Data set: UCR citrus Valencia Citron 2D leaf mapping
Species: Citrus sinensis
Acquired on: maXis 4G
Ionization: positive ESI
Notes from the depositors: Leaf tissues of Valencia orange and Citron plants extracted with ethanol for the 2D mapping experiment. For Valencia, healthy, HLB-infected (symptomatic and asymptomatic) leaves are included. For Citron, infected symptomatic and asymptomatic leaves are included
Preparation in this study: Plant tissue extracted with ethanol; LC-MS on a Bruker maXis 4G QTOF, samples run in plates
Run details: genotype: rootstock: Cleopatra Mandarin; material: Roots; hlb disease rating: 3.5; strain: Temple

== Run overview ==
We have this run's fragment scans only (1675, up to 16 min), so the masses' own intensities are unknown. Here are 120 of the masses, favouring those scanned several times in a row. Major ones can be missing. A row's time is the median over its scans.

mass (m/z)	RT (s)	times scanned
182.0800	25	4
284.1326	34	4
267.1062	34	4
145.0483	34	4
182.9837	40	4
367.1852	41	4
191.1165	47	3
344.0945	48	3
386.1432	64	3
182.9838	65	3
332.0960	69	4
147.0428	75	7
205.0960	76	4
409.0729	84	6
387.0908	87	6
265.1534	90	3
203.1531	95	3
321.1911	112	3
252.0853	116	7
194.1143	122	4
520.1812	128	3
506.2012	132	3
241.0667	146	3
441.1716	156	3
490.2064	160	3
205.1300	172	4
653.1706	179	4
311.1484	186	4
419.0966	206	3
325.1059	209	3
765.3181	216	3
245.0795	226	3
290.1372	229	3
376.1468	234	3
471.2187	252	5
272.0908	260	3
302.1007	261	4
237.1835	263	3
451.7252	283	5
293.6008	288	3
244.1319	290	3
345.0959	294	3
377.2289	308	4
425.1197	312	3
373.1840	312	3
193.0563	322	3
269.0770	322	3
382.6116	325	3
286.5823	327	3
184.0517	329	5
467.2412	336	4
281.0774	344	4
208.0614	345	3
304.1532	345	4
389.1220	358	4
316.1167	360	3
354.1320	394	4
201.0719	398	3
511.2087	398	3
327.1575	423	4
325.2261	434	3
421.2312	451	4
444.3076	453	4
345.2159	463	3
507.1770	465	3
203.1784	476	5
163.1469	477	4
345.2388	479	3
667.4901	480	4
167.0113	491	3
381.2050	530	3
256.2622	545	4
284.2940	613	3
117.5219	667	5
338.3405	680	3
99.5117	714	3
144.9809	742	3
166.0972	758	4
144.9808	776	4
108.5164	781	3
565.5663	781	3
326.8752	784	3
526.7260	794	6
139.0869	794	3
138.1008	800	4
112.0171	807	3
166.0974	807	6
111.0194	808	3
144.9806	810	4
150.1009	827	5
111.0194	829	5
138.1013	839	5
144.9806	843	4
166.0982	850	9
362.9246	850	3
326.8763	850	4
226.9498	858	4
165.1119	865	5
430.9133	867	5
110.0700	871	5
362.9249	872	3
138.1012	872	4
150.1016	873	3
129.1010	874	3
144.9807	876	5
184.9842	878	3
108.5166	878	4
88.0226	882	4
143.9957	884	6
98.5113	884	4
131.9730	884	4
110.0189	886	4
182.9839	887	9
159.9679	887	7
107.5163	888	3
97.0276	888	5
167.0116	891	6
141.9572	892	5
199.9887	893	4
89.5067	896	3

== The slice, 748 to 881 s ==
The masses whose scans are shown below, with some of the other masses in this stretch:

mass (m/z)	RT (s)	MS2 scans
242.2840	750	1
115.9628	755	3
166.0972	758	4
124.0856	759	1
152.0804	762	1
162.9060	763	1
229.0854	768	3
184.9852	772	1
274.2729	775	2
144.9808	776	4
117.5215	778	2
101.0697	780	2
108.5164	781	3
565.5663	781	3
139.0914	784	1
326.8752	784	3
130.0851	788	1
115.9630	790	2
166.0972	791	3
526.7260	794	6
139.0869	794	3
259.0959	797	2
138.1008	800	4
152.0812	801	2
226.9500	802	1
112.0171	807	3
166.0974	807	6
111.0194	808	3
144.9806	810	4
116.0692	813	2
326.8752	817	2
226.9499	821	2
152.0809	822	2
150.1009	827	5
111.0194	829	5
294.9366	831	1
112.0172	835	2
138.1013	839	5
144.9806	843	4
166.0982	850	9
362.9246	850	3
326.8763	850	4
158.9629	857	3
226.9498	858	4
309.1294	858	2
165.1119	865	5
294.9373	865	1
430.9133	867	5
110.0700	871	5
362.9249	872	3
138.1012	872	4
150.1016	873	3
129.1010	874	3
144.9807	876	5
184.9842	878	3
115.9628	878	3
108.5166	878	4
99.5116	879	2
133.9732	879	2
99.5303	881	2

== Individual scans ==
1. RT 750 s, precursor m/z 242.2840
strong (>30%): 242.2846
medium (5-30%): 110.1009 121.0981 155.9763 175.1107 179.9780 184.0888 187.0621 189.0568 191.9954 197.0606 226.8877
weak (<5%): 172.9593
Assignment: Ion formula probably C16H36N+.

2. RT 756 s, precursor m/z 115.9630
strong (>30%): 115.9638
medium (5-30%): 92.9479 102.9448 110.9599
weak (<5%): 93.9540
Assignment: Likely inorganic or metal-containing ion. Confidence 0.80.

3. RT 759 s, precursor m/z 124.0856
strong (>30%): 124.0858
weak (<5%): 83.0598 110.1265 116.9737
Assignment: Composition C6H10N3+; not identified further. A better scan would help confirm this.

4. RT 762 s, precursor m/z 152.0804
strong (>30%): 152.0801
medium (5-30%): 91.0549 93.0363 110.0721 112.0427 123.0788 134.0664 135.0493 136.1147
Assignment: Ion formula probably C7H10N3O+. A better scan would help confirm this.

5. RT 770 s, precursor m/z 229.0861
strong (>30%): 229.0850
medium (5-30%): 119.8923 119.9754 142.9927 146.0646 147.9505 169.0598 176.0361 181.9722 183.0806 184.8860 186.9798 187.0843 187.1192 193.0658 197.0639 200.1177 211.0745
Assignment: Ion formula probably C14H13O3+.

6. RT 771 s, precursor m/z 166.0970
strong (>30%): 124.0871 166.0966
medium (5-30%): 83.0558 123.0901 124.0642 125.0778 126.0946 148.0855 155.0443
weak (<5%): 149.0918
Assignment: Composition C8H12N3O+; not identified further. A better scan would help confirm this.

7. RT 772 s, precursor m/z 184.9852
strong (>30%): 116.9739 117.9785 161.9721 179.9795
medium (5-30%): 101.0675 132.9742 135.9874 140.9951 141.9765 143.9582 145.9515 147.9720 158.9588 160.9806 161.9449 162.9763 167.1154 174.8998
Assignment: Likely inorganic or metal-containing ion. Confidence 0.80.

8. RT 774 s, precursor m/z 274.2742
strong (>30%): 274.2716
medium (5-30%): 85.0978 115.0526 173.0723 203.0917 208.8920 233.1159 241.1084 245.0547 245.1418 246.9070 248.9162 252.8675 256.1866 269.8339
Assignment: Ion formula probably C16H36NO2+. A better scan would help confirm this.

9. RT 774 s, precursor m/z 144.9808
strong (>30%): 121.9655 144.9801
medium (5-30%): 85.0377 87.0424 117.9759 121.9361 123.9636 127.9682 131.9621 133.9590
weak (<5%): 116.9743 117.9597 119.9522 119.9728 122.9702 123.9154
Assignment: Likely inorganic or metal-containing ion. Confidence 0.80.

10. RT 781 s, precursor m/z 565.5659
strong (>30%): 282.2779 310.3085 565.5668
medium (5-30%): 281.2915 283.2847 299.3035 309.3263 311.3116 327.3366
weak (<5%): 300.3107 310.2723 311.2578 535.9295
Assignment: Likely N-[2-(hexadecanoylamino)ethyl]octadecanamide, CCCCCCCCCCCCCCCCCC(=O)NCCNC(=O)CCCCCCCCCCCCCCC or a close isomer (C36H72N2O2, [M+H]+). Confidence 0.73. Likely class: Fatty Acyls.
Assigned peaks: m/z 565.5668 precursor; m/z 327.3366 C20H43N2O+; m/z 310.3085 C20H40NO+; m/z 310.2723 C19H36NO2+; m/z 309.3263 C20H41N2+; m/z 299.3035 C18H39N2O+; m/z 282.2779 C18H36NO+; m/z 281.2915 C18H37N2+

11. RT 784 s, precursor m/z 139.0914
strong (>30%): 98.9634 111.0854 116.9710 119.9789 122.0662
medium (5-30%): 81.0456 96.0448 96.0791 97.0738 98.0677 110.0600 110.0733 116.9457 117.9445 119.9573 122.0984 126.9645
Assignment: Unknown.

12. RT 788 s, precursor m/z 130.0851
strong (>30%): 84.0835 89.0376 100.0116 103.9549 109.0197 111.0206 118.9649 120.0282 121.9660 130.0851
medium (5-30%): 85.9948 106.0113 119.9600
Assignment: Ion formula probably C6H12NO2+. A better scan would help confirm this.

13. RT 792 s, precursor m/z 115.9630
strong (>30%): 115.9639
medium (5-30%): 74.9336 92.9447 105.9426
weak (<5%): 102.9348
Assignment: Likely inorganic or metal-containing ion. A better scan would help confirm this. Confidence 0.78.

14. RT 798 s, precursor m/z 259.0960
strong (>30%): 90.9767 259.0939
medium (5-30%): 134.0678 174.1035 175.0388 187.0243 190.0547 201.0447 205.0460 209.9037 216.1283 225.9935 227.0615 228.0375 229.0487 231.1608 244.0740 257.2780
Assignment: Ion formula probably C15H15O4+.

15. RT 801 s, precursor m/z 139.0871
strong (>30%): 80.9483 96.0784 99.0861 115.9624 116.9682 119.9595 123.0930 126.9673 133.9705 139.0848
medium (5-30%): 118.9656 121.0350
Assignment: Ion formula probably C7H11N2O+. A better scan would help confirm this.

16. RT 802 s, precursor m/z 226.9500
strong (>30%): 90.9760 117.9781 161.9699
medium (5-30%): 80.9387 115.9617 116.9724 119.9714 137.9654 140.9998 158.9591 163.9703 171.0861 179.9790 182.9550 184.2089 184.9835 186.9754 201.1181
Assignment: Likely salt cluster ion. Confidence 0.80.

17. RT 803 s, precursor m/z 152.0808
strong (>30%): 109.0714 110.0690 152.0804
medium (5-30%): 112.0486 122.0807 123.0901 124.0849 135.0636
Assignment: Ion formula probably C7H10N3O+. A better scan would help confirm this.

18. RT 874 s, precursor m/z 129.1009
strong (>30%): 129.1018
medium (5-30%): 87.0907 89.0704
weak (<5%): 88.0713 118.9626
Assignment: Composition C6H13N2O+; not identified further. Confidence 0.99.
Assigned peaks: m/z 129.1018 precursor; m/z 89.0704 C3H9N2O+; m/z 87.0907 C4H11N2+

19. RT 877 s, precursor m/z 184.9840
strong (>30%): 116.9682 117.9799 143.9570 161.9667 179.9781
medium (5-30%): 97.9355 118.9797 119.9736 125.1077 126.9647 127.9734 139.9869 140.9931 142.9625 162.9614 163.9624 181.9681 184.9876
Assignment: Likely inorganic or metal-containing ion. Confidence 0.80.

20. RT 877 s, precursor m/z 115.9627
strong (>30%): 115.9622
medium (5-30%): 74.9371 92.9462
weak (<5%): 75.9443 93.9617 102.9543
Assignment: Likely inorganic or metal-containing ion. A better scan would help confirm this. Confidence 0.77.

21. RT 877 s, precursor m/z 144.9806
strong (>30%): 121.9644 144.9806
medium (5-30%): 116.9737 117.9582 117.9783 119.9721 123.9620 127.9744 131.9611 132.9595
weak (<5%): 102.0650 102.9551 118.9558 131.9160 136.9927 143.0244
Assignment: Likely inorganic or metal-containing ion. Confidence 0.80.

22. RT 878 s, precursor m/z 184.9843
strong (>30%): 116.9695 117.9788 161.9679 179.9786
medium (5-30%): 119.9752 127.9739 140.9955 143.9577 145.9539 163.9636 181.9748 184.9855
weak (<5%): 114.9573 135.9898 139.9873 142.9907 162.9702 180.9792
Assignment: Likely inorganic or metal-containing ion. Confidence 0.80.

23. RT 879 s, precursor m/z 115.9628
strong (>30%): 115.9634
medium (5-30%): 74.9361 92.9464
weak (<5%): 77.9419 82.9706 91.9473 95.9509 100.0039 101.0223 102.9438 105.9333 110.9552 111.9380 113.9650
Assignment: Likely inorganic or metal-containing ion. Confidence 0.80.

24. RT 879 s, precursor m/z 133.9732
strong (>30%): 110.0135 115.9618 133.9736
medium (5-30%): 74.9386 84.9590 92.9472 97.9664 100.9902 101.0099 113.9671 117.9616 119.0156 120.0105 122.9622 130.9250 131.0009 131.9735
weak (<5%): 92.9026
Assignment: Likely inorganic or metal-containing ion. Confidence 0.80.

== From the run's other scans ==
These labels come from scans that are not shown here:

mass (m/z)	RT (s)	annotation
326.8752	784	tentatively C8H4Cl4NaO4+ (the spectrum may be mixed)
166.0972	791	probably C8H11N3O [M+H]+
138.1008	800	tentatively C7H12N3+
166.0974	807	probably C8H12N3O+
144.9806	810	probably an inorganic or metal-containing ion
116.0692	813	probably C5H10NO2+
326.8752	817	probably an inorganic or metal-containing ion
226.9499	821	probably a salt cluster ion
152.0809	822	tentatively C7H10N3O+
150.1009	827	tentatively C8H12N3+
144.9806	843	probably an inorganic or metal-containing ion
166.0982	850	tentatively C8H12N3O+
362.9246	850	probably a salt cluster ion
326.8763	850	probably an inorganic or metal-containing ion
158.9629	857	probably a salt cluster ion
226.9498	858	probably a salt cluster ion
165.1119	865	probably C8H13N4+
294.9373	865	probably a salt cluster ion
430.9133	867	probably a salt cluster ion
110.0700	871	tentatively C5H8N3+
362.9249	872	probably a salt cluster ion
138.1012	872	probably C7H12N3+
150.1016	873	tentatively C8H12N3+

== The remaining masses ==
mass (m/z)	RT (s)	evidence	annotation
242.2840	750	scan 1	tentatively C16H36N+
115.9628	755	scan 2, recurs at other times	probably an inorganic or metal-containing ion (perhaps background, or a peak's tail)
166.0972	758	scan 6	probably C8H12N3O+
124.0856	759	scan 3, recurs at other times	probably C6H10N3+ (perhaps background, or a peak's tail)
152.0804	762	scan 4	tentatively C7H10N3O+
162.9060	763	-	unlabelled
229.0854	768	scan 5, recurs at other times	tentatively C14H13O3+ (perhaps background, or a peak's tail)
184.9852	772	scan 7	probably an inorganic or metal-containing ion
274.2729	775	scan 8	tentatively C16H36NO2+
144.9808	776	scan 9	probably an inorganic or metal-containing ion
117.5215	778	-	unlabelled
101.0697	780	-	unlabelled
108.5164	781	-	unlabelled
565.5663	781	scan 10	likely N-[2-(hexadecanoylamino)ethyl]octadecanamide or an isomer, C36H72N2O2 [M+H]+, usually a lab contaminant
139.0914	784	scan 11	unlabelled
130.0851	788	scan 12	tentatively C6H12NO2+
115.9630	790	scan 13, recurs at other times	probably an inorganic or metal-containing ion (perhaps background, or a peak's tail)
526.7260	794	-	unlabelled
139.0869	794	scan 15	tentatively C7H11N2O+
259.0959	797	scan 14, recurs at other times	tentatively C15H15O4+ (perhaps background, or a peak's tail)
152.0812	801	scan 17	tentatively C7H10N3O+
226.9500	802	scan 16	probably a salt cluster ion
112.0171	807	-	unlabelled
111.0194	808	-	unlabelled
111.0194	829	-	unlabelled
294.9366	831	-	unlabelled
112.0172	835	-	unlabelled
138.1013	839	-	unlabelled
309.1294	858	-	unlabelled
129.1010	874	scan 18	C6H13N2O+
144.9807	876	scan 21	probably an inorganic or metal-containing ion
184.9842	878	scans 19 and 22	probably an inorganic or metal-containing ion
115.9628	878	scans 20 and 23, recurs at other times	probably an inorganic or metal-containing ion (perhaps background, or a peak's tail)
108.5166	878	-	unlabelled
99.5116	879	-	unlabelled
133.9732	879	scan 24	probably an inorganic or metal-containing ion
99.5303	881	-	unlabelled